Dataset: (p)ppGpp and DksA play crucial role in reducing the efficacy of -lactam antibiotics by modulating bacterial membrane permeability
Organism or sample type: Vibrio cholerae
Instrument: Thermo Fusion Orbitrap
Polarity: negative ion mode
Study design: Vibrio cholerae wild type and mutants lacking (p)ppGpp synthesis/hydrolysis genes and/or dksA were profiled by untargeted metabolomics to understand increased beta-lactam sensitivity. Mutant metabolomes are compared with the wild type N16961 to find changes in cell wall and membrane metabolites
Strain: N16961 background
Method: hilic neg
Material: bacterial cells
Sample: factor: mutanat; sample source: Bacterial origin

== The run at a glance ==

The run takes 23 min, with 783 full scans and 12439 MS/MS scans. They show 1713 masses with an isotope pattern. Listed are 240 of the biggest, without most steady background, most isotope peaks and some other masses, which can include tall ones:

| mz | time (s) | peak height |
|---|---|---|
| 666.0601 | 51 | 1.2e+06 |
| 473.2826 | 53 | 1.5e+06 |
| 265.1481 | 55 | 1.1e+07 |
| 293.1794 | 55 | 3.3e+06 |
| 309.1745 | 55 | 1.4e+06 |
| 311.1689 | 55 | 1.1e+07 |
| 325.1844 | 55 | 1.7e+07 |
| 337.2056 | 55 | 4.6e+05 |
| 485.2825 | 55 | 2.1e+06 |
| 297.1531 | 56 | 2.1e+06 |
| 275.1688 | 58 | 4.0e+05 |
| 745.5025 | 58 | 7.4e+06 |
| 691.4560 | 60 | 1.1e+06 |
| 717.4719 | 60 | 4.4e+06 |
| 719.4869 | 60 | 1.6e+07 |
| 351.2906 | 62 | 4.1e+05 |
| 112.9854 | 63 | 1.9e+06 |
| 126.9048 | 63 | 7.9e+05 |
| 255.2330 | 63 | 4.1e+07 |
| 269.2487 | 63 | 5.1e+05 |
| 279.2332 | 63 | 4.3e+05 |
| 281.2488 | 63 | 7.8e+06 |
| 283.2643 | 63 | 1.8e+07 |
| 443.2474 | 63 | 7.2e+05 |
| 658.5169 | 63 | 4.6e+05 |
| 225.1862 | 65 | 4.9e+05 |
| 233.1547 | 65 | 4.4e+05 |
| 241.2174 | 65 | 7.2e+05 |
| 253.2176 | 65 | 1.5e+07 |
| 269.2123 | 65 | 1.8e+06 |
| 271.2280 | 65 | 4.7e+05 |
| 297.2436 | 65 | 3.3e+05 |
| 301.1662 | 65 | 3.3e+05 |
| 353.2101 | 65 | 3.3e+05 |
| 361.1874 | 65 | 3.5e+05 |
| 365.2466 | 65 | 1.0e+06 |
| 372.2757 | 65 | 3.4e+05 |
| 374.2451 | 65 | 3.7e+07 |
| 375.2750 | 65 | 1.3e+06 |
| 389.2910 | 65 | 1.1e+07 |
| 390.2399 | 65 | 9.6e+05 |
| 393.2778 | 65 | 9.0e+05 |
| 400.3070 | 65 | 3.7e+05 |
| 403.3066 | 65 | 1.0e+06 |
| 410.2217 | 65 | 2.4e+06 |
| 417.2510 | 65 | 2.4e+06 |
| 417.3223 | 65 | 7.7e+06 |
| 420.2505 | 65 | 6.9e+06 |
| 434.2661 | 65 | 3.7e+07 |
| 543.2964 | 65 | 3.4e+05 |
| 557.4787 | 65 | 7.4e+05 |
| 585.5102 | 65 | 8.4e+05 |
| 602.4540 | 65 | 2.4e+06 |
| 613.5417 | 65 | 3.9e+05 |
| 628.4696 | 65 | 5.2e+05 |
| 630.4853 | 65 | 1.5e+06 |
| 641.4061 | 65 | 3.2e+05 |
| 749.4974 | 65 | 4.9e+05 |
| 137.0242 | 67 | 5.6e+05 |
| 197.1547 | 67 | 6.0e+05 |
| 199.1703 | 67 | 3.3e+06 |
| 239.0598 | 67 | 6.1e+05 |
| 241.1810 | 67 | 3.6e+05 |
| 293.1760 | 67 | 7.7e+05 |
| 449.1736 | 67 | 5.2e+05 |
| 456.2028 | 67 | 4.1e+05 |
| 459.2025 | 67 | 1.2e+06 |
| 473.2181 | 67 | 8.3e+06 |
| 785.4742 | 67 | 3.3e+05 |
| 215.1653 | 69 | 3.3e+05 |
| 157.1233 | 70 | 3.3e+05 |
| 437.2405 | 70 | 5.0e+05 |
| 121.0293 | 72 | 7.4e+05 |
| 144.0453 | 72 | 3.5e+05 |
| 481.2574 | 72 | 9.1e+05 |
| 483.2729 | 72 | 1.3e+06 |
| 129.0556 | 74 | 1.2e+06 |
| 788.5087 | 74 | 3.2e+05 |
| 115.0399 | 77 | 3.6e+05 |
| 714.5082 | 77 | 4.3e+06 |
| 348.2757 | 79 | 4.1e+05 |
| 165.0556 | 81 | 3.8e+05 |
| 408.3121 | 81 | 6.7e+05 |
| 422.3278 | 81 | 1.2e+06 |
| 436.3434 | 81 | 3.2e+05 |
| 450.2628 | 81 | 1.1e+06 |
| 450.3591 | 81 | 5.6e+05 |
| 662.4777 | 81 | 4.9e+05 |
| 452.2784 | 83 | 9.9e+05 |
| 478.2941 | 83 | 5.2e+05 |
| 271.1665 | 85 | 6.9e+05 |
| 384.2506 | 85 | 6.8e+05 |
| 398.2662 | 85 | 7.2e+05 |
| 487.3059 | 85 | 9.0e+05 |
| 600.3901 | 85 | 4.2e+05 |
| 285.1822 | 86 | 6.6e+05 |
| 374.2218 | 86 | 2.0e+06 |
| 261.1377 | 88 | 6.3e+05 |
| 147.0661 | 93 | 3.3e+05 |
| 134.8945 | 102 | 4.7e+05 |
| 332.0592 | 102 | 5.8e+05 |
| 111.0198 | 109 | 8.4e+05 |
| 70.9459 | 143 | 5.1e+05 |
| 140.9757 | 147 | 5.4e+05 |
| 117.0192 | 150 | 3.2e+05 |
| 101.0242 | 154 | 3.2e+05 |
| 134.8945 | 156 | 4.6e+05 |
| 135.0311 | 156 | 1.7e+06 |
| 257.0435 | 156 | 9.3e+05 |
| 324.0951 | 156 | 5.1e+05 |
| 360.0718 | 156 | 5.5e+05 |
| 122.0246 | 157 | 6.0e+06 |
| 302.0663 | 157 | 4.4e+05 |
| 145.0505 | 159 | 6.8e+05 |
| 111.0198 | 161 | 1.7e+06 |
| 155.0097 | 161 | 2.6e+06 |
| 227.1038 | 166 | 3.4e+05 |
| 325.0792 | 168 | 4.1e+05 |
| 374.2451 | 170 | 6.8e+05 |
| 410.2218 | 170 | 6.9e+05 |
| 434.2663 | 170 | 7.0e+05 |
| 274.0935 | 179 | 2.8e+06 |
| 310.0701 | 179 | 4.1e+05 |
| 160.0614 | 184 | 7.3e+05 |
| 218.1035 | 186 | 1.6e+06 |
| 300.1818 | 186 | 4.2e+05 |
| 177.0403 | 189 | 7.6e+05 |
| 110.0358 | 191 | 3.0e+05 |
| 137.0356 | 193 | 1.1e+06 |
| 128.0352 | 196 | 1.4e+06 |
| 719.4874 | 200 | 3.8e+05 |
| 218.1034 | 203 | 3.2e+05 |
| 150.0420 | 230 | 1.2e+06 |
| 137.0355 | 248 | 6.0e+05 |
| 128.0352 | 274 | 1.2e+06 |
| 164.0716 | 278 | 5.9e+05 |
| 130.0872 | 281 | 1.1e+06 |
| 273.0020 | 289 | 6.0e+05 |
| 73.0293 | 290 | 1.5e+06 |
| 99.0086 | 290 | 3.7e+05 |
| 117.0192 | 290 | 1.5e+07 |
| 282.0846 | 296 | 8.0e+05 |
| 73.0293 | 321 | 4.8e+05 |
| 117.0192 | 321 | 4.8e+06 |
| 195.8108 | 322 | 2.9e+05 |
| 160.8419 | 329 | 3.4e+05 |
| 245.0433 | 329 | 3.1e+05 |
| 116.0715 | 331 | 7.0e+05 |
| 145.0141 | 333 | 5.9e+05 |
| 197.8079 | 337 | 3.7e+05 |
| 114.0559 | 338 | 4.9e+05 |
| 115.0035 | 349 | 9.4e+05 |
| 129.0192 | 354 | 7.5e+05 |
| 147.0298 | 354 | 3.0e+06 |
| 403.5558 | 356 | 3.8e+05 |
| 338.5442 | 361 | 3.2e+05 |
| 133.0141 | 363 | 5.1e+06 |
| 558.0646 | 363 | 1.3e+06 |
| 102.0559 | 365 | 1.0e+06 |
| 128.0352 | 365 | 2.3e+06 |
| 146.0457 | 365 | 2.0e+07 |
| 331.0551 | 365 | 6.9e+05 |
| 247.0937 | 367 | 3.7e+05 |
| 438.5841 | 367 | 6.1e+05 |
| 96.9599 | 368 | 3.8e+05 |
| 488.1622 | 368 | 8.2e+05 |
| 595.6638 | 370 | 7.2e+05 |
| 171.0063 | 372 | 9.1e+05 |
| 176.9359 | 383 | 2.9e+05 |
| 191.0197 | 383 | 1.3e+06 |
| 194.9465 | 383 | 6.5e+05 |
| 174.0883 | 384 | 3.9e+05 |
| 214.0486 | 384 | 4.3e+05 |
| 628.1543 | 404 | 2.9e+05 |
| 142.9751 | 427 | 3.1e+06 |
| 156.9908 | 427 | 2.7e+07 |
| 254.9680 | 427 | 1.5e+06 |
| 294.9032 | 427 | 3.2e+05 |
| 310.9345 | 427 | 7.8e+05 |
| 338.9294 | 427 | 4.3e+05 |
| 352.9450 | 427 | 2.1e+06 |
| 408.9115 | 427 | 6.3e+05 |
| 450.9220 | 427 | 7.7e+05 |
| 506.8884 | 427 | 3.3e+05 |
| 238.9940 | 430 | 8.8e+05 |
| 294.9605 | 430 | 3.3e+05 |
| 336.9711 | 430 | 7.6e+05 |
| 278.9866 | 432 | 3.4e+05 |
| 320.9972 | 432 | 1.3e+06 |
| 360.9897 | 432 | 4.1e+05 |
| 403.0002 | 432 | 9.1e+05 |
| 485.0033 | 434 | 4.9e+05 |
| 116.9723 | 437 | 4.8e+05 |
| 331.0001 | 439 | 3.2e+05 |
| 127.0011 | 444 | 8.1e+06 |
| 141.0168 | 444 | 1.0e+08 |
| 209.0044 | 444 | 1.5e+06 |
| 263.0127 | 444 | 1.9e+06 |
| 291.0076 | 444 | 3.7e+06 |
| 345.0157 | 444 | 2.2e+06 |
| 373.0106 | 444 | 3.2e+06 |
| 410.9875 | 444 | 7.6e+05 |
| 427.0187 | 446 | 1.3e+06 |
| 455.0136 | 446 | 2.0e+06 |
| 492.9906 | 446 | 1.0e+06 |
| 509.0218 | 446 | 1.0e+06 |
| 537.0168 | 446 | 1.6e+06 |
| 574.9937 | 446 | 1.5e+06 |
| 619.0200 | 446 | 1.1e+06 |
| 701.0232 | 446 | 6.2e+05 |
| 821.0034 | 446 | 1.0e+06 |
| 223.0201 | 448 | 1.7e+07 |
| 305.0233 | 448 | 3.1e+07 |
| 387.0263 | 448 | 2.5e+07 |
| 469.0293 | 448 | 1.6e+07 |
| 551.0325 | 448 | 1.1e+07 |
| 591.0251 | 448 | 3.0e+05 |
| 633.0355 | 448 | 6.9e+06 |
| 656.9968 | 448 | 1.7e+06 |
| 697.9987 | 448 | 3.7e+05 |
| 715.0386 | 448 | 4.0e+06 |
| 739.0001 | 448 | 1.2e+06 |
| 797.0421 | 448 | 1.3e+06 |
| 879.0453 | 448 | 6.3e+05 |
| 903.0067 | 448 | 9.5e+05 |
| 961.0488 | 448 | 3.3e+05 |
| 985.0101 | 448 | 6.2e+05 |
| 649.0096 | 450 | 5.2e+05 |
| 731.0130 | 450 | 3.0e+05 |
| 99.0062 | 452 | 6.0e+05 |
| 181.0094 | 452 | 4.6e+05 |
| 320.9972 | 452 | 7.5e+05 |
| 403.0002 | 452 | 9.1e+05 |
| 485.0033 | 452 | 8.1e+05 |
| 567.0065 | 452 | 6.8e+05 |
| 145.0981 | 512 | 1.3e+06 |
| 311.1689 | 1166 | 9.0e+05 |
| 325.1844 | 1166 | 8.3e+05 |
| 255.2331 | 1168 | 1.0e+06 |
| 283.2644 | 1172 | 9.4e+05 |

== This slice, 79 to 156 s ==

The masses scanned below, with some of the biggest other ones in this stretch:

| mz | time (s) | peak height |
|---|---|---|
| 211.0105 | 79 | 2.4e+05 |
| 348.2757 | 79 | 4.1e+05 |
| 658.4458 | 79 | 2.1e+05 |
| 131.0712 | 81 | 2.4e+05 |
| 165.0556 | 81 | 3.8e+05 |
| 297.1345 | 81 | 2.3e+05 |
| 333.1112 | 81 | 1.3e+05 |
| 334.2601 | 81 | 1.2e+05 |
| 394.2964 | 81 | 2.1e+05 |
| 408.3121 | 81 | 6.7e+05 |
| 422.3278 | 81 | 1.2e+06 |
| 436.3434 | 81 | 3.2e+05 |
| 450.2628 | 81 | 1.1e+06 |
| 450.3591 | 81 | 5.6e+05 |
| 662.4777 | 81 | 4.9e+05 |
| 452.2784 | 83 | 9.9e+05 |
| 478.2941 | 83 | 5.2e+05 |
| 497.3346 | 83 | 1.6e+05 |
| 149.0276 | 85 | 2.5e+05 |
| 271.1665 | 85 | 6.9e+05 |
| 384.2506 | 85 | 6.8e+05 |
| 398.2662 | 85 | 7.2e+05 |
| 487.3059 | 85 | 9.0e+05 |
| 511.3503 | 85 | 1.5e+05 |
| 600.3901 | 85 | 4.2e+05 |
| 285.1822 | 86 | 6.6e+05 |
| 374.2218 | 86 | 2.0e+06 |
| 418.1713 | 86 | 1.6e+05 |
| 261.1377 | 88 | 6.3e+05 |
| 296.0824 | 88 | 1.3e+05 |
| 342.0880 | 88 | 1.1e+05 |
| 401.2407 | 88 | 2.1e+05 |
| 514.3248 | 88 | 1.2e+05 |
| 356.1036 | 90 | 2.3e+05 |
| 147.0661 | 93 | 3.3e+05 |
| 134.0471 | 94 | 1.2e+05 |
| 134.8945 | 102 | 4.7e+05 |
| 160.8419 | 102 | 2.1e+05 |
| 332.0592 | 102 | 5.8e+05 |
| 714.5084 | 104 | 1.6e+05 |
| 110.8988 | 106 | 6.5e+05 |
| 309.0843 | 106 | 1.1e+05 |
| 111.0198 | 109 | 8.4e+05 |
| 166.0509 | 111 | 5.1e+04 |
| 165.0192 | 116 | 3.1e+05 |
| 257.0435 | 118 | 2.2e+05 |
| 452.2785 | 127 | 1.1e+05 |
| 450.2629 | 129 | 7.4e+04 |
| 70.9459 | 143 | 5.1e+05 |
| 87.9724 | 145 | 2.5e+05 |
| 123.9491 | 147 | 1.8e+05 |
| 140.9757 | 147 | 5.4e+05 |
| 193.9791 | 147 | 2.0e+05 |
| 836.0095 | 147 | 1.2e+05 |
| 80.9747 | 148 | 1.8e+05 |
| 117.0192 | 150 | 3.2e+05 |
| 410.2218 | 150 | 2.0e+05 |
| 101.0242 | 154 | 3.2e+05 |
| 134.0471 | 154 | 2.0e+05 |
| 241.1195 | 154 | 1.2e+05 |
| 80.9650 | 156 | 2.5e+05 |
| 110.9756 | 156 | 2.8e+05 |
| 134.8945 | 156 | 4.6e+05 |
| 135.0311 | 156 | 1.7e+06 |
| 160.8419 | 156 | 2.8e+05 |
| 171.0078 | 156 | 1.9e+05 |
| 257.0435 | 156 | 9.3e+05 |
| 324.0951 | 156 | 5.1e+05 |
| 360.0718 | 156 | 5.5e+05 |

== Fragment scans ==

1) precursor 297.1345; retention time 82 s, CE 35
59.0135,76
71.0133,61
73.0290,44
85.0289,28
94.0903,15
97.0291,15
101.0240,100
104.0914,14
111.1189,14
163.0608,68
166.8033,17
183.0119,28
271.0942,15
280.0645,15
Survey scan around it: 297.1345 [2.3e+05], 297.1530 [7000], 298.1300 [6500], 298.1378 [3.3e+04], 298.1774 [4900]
Ion C15H21O6-, likely [M-H]- of C15H22O6; structure open.
Peak assignments:
m/z 59.0135 C2H3O2-
m/z 71.0133 C3H3O2-
m/z 73.0290 C3H5O2-
m/z 85.0289 C4H5O2-
m/z 97.0291 C5H5O2-
m/z 101.0240 C4H5O3-
m/z 163.0608 C6H11O5-
Structure candidates for C15H22O6 [M-H]-, most likely first:
2-[2-(4-methoxyphenyl)ethoxy]-6-methyloxane-3,4,5-triol, COc1ccc(CCOC2OC(C)C(O)C(O)C2O)cc1: 0.24
something else: 0.76

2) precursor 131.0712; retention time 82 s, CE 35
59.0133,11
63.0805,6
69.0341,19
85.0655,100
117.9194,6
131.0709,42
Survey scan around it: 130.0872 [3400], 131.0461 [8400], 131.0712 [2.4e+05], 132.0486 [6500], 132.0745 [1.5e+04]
Ion formula C6H11O3-; adduct and structure open.
Peak assignments:
m/z 59.0133 C2H3O2- (C4H8O lost)
m/z 69.0341 C4H5O- (C2H6O2 lost)
m/z 85.0655 C5H9O- (CH2O2 lost)
m/z 131.0709 C6H11O3- (precursor)

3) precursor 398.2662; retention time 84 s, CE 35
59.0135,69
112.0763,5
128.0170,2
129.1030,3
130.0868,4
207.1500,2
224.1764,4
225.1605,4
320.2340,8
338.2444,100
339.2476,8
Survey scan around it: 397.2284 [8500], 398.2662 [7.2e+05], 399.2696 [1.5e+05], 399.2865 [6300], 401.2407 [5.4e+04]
Best ion formula, uncertain: C20H36N3O5-.
Peak assignments:
m/z 59.0135 C2H3O2-
m/z 112.0763 C6H10NO-
m/z 130.0868 C6H12NO2-
m/z 224.1764 C12H22N3O-
m/z 225.1605 C12H21N2O2-
m/z 320.2340 C18H30N3O2- (C2H6O3 lost)
m/z 338.2444 C18H32N3O3- (C2H4O2 lost)

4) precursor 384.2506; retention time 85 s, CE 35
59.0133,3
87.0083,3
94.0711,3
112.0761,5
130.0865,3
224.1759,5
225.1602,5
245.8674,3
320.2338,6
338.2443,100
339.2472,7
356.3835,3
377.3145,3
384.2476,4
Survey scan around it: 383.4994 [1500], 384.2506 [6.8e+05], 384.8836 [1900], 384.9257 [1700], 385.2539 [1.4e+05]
Elutes with scan 3, and together they fit one molecule, C18H33N3O3, as [M+CH3COO]- there and [M+HCOO]- here. The ion is then C19H34N3O5-.
Peak assignments:
m/z 112.0761 C6H10NO-
m/z 224.1759 C12H22N3O-
m/z 225.1602 C12H21N2O2-
m/z 320.2338 C18H30N3O2- (CH2O2 + H2O lost)
m/z 338.2443 C18H32N3O3- (CH2O2 lost)
m/z 384.2476 C19H34N3O5- (precursor)

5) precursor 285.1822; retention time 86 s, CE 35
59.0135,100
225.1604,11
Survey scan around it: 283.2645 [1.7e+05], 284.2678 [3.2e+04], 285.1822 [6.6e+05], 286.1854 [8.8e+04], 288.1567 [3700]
Ion formula C14H25N2O4-; adduct and structure open.
Peak assignments:
m/z 59.0135 C2H3O2-
m/z 225.1604 C12H21N2O2- (C2H4O2 lost)
Structure candidates for C12H22N2O2 [M+CH3COO]-, most likely first:
1,8-diazacyclotetradecane-2,7-dione, O=C1CCCCC(=O)NCCCCCCN1: 0.22
something else: 0.78

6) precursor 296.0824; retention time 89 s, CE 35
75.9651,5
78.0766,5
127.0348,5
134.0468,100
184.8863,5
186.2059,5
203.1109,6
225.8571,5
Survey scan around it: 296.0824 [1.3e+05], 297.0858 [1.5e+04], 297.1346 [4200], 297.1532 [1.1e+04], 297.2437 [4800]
[M-H]- of C11H15N5O3S; a weak lead is 5'-methylthioadenosine, CSCC1OC(n2cnc3c(N)ncnc32)C(O)C1O or something close to it.
Peak assignments:
m/z 134.0468 C5H4N5-
Structure candidates for C11H15N5O3S [M-H]-, most likely first:
5'-methylthioadenosine, CSCC1OC(n2cnc3c(N)ncnc32)C(O)C1O: 0.47
something else: 0.53

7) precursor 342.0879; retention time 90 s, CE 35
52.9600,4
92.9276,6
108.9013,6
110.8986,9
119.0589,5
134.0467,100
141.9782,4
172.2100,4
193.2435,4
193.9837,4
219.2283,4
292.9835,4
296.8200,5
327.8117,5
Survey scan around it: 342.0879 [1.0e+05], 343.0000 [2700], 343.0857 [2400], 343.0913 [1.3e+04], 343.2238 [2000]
Elutes with scan 6, and together they fit one molecule, C11H15N5O3S, as [M-H]- there and [M+HCOO]- here. The ion is then C12H16N5O5S-.
Peak assignments:
m/z 134.0467 C5H4N5-
m/z 141.9782 C4NO5-

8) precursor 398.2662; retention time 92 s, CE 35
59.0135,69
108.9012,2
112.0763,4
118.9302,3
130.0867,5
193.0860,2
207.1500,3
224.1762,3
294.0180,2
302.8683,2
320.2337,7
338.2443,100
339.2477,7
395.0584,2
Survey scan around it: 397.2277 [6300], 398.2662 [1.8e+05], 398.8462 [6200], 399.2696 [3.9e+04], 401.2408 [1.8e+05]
Best ion formula, uncertain: C20H36N3O5-.
Peak assignments:
m/z 59.0135 C2H3O2-
m/z 112.0763 C6H10NO-
m/z 130.0867 C6H12NO2-
m/z 320.2337 C18H30N3O2- (C2H6O3 lost)
m/z 338.2443 C18H32N3O3- (C2H4O2 lost)

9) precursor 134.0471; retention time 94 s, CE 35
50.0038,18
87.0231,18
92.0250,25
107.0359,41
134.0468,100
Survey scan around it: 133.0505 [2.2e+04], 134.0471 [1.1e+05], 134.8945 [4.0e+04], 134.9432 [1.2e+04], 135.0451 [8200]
Ion formula C5H4N5-; adduct and structure open. May be an in-source fragment.
Peak assignments:
m/z 50.0038 C3N- (C2H4N4 lost)
m/z 92.0250 C4H2N3- (CH2N2 lost)
m/z 107.0359 C4H3N4- (HCN lost)
m/z 134.0468 C5H4N5- (precursor)

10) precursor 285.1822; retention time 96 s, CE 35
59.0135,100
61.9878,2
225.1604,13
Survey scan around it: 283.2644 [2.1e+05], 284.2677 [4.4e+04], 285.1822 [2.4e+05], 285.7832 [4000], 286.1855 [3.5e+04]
Best ion formula, uncertain: C14H25N2O4-.
Peak assignments:
m/z 59.0135 C2H3O2-
m/z 225.1604 C12H21N2O2- (C2H4O2 lost)

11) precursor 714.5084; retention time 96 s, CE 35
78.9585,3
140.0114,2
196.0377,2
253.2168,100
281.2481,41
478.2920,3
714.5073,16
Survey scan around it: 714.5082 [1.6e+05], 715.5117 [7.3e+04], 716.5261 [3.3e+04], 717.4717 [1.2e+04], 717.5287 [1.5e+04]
Level 3: PE 16:1_18:1 | C39H74NO8P | [M-H]-. Double-bond positions are not determined.
Peak assignments:
m/z 253.2168 C16H29O2-
m/z 281.2481 C18H33O2-
m/z 714.5073 C39H73NO8P- (precursor)

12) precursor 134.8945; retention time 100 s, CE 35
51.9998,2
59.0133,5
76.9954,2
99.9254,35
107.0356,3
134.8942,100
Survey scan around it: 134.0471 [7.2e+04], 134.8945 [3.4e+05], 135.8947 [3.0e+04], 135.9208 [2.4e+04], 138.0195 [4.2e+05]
Unknown.

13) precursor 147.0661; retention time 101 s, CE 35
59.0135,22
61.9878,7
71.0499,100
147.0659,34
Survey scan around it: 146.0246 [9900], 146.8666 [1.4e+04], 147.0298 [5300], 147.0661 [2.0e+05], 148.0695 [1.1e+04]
Ion formula C6H11O4-; adduct and structure open.
Peak assignments:
m/z 59.0135 C2H3O2- (C4H8O2 lost)
m/z 71.0499 C4H7O- (C2H4O3 lost)
m/z 147.0659 C6H11O4- (precursor)

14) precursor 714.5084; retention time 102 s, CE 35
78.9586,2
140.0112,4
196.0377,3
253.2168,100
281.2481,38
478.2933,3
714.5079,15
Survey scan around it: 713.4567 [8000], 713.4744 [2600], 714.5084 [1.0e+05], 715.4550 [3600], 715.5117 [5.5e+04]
PE 16:1_18:1, C39H74NO8P, [M-H]-; phosphatidylethanolamine by its class-specific fragments.
Peak assignments:
m/z 253.2168 C16H29O2-
m/z 281.2481 C18H33O2-
m/z 714.5079 C39H73NO8P- (precursor)

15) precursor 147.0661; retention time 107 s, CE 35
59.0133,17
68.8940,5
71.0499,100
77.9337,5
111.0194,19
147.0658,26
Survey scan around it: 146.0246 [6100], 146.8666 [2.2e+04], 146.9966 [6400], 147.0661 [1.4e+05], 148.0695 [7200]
Ion formula C6H11O4-; adduct and structure open.
Peak assignments:
m/z 59.0133 C2H3O2- (C4H8O2 lost)
m/z 71.0499 C4H7O- (C2H4O3 lost)
m/z 147.0658 C6H11O4- (precursor)

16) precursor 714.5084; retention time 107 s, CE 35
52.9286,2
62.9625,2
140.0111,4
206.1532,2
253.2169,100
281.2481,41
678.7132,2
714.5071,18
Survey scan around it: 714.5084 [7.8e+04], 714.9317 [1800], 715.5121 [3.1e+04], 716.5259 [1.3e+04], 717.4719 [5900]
Fragments are those of a phosphatidylethanolamine. Mass fits PE 16:1_18:1, C39H74NO8P, as [M-H]-.
Peak assignments:
m/z 140.0111 C2H7NO4P-
m/z 253.2169 C16H29O2-
m/z 281.2481 C18H33O2-
m/z 714.5071 C39H73NO8P- (precursor)

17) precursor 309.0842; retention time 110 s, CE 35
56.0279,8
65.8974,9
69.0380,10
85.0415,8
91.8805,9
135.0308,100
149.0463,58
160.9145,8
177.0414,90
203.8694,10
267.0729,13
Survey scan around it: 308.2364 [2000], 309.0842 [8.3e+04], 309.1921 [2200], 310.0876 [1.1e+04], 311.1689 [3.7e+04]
Ion C12H13N4O6-, likely [M-H]- of C12H14N4O6; structure open.
Peak assignments:
m/z 135.0308 C5H3N4O-
m/z 149.0463 C6H5N4O-
m/z 177.0414 C7H5N4O2-
m/z 267.0729 C10H11N4O5- (C2H2O lost)
Structure candidates for C12H14N4O6 [M-H]-, most likely first:
CC(=O)OCC1OC(n2cnc3c(=O)[nH]cnc32)C(O)C1O: 0.22
something else: 0.78

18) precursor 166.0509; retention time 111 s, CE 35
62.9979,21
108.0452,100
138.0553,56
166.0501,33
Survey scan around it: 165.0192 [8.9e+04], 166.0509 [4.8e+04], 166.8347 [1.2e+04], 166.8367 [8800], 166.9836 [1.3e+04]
Ion C8H8NO3-, likely [M-H]- of C8H9NO3; structure open.
Peak assignments:
m/z 108.0452 C6H6NO- (C2H2O2 lost)
m/z 138.0553 C7H8NO2- (CO lost)
m/z 166.0501 C8H8NO3- (precursor)
Structure candidates for C8H9NO3 [M-H]-, most likely first:
Pyridoxal, Cc1ncc(CO)c(C=O)c1O: 0.26
Isopyridoxal, Cc1ncc(C=O)c(CO)c1O: 0.06
something else: 0.68

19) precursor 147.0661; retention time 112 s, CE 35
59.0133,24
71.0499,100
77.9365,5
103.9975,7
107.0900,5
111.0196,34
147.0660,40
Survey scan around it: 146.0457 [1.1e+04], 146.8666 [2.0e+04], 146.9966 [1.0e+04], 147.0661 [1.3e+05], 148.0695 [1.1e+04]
Ion formula C6H11O4-; adduct and structure open.
Peak assignments:
m/z 59.0133 C2H3O2- (C4H8O2 lost)
m/z 71.0499 C4H7O- (C2H4O3 lost)
m/z 147.0660 C6H11O4- (precursor)

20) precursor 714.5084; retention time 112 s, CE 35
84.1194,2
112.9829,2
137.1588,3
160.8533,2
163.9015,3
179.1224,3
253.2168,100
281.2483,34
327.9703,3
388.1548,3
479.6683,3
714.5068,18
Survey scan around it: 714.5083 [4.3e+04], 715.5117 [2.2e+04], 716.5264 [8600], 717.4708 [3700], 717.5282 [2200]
Ion C39H73NO8P-, likely [M-H]- of C39H74NO8P; structure open. Class: Glycerophospholipids.
Peak assignments:
m/z 253.2168 C16H29O2-
m/z 281.2483 C18H33O2-
m/z 714.5068 C39H73NO8P- (precursor)

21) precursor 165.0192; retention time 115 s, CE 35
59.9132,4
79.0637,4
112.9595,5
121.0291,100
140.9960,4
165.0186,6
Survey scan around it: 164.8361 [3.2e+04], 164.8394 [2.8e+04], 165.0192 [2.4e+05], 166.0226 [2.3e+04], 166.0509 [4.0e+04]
Ion C8H5O4-, likely [M-H]- of C8H6O4; structure open.
Peak assignments:
m/z 121.0291 C7H5O2- (CO2 lost)
m/z 165.0186 C8H5O4- (precursor)

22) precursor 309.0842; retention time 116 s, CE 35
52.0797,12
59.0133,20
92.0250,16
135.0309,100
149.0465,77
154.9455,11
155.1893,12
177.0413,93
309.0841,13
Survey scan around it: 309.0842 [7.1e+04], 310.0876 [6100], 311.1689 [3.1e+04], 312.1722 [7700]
Ion C12H13N4O6-, likely [M-H]- of C12H14N4O6; structure open.
Peak assignments:
m/z 59.0133 C2H3O2-
m/z 92.0250 C4H2N3-
m/z 135.0309 C5H3N4O-
m/z 149.0465 C6H5N4O-
m/z 177.0413 C7H5N4O2-
m/z 309.0841 C12H13N4O6- (precursor)
Structure candidates for C12H14N4O6 [M-H]-, most likely first:
CC(=O)OCC1OC(n2cnc3c(=O)[nH]cnc32)C(O)C1O: 0.22
something else: 0.78

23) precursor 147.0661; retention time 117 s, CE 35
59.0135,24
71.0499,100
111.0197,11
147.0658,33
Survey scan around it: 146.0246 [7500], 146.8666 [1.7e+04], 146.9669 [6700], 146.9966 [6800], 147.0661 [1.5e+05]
Ion formula C6H11O4-; adduct and structure open.
Peak assignments:
m/z 59.0135 C2H3O2- (C4H8O2 lost)
m/z 71.0499 C4H7O- (C2H4O3 lost)
m/z 147.0658 C6H11O4- (precursor)

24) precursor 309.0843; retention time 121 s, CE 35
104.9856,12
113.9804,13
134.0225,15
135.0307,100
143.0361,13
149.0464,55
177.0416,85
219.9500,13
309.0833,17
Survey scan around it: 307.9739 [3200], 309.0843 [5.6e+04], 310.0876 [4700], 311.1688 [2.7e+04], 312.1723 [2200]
Ion C12H13N4O6-, likely [M-H]- of C12H14N4O6; structure open.
Peak assignments:
m/z 135.0307 C5H3N4O-
m/z 149.0464 C6H5N4O-
m/z 177.0416 C7H5N4O2-
m/z 309.0833 C12H13N4O6- (precursor)
Structure candidates for C12H14N4O6 [M-H]-, most likely first:
CC(=O)OCC1OC(n2cnc3c(=O)[nH]cnc32)C(O)C1O: 0.22
something else: 0.78

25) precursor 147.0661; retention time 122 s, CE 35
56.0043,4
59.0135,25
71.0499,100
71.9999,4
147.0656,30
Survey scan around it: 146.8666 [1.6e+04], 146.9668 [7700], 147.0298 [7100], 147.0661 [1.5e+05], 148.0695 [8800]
Ion formula C6H11O4-; adduct and structure open.
Peak assignments:
m/z 59.0135 C2H3O2- (C4H8O2 lost)
m/z 71.0499 C4H7O- (C2H4O3 lost)
m/z 147.0656 C6H11O4- (precursor)

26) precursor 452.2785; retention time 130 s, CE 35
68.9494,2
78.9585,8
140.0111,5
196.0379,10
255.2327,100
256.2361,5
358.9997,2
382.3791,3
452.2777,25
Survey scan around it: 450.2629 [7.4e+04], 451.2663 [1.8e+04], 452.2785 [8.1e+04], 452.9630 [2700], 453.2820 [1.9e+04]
Fragments are those of a lysophosphatidylethanolamine. Mass fits LPE 16:0, C21H44NO7P, as [M-H]-. The spectrum gives chain length, not branching or attachment site.
Peak assignments:
m/z 78.9585 O3P-
m/z 140.0111 C2H7NO4P-
m/z 196.0379 C5H11NO5P-
m/z 255.2327 C16H31O2-
m/z 452.2777 C21H43NO7P- (precursor)

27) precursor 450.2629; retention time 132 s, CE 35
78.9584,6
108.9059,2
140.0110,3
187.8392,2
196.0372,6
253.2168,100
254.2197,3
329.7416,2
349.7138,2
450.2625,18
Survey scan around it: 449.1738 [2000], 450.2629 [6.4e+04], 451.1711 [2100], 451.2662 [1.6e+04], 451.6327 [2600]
Fragments are those of a lysophosphatidylethanolamine. Mass fits LPE 16:1, C21H42NO7P, as [M-H]-.
Peak assignments:
m/z 78.9584 O3P-
m/z 196.0372 C5H11NO5P-
m/z 253.2168 C16H29O2-
m/z 450.2625 C21H41NO7P- (precursor)

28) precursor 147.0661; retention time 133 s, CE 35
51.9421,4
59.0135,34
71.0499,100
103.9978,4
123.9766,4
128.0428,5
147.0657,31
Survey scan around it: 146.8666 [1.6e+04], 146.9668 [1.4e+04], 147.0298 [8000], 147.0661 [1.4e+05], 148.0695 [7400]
Ion formula C6H11O4-; adduct and structure open.
Peak assignments:
m/z 59.0135 C2H3O2- (C4H8O2 lost)
m/z 71.0499 C4H7O- (C2H4O3 lost)
m/z 147.0657 C6H11O4- (precursor)

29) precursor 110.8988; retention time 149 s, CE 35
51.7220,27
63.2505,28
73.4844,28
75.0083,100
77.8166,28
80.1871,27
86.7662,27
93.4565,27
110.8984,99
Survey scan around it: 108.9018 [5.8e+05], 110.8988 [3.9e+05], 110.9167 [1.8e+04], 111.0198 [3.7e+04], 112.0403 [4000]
Reads as inorganic or metal-containing ion. This scan alone may not settle the call.

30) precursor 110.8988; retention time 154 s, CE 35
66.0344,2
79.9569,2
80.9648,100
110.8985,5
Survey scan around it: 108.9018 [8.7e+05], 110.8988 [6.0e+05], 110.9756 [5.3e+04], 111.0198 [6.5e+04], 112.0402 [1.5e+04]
Reads as inorganic or metal-containing ion.

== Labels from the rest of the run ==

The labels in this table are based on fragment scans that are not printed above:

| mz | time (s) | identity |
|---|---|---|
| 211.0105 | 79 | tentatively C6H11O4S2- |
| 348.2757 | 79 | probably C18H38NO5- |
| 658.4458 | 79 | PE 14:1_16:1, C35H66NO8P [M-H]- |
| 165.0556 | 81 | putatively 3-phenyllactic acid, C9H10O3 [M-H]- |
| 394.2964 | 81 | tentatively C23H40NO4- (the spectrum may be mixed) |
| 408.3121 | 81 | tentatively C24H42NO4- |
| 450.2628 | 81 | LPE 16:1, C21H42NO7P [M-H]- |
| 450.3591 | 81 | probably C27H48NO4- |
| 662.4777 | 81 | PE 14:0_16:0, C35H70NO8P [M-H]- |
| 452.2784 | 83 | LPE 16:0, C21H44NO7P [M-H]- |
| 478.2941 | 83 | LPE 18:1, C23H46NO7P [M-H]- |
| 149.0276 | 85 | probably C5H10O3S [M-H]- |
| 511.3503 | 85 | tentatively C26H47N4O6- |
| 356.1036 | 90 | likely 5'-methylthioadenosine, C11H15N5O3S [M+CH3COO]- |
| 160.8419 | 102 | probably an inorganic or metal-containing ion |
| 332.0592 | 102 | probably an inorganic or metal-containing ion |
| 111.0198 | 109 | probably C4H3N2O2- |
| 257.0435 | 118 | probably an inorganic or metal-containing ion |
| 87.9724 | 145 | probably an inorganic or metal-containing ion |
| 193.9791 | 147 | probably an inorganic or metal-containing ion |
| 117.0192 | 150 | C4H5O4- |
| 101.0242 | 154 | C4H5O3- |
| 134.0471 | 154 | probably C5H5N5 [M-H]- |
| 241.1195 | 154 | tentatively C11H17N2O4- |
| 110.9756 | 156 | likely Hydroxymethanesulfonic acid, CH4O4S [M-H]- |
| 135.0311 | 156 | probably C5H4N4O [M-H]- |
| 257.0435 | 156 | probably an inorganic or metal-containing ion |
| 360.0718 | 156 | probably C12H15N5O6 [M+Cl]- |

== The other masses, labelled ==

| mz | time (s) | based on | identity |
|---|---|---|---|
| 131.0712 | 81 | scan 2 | C6H11O3- |
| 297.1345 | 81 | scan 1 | probably C15H22O6 [M-H]- |
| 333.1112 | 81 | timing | probably [M+Cl]- of the molecule that gives 297.1345 (C15H22O6) |
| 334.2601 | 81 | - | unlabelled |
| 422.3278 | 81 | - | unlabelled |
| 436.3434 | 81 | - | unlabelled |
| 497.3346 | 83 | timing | probably [M+HCOO]- of the molecule that gives 511.3503 (tentatively C24H44N4O4) |
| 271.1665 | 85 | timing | probably [M+HCOO]- of the molecule that gives 285.1822 (C12H22N2O2) |
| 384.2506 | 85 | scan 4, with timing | probably [M+HCOO]- of the molecule that gives 398.2662 (tentatively C18H33N3O3) |
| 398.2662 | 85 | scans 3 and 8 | tentatively C20H36N3O5-, which with 384.2506 and 374.2218 fits [M+CH3COO]- of C18H33N3O3 |
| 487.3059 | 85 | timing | probably [M+Cl]- of the molecule that gives 511.3503 (tentatively C24H44N4O4) |
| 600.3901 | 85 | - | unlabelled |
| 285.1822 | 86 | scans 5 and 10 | C14H25N2O4-, which with 271.1665 and 261.1377 fits [M+CH3COO]- of C12H22N2O2 |
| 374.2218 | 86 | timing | probably [M+Cl]- of the molecule that gives 398.2662 (tentatively C18H33N3O3) |
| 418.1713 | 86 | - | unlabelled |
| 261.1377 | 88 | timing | probably [M+Cl]- of the molecule that gives 285.1822 (C12H22N2O2) |
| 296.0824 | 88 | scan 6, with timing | probably [M-H]- of the molecule that gives 356.1036 (likely 5'-methylthioadenosine) |
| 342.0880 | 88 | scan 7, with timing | probably [M+HCOO]- of the molecule that gives 356.1036 (likely 5'-methylthioadenosine) |
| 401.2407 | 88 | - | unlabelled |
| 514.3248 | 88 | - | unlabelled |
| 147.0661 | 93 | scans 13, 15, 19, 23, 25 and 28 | C6H11O4- |
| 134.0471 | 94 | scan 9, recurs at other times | C5H4N5- (perhaps background, or a peak's tail) |
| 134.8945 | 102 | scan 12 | unlabelled |
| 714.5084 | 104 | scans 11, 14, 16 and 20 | PE 16:1_18:1, C39H74NO8P [M-H]- |
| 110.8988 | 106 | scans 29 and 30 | probably an inorganic or metal-containing ion |
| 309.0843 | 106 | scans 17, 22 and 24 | probably C12H14N4O6 [M-H]- |
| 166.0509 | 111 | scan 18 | probably C8H9NO3 [M-H]- |
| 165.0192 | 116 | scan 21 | probably C8H6O4 [M-H]- |
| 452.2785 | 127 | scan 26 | LPE 16:0, C21H44NO7P [M-H]- |
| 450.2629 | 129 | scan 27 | LPE 16:1, C21H42NO7P [M-H]- |
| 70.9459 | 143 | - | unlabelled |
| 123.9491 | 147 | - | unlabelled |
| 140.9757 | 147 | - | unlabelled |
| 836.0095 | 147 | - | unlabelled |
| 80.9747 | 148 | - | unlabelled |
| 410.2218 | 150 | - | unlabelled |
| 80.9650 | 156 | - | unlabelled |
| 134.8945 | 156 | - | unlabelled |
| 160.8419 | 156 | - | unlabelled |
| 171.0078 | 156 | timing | probably [M+Cl]- of the molecule that gives 135.0311 (C5H4N4O) |
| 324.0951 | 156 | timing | probably [M-H]- of the molecule that gives 360.0718 (C12H15N5O6) |

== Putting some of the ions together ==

- At 81 s, 2 masses probably come from one molecule, C15H22O6: 297.1345 [M-H]- and 333.1112 [M+Cl]-.
- At 85 s, 3 masses probably come from one molecule, C18H33N3O3: 398.2662 [M+CH3COO]-, 384.2506 [M+HCOO]- and 374.2218 [M+Cl]-.
- At 85 s, 3 masses probably come from one molecule, C24H44N4O4: 511.3503 [M+CH3COO]-, 497.3346 [M+HCOO]- and 487.3059 [M+Cl]-.
- At 86 s, 3 masses probably come from one molecule, C12H22N2O2: 285.1822 [M+CH3COO]-, 271.1665 [M+HCOO]- and 261.1377 [M+Cl]-.
- At 90 s, 3 masses probably come from one molecule, likely 5'-methylthioadenosine (C11H15N5O3S): 356.1036 [M+CH3COO]-, 296.0824 [M-H]- and 342.0880 [M+HCOO]-.
- At 156 s, 2 masses probably come from one molecule, C5H4N4O: 135.0311 [M-H]- and 171.0078 [M+Cl]-.
- At 156 s, 2 masses probably come from one molecule, C12H15N5O6: 360.0718 [M+Cl]- and 324.0951 [M-H]-.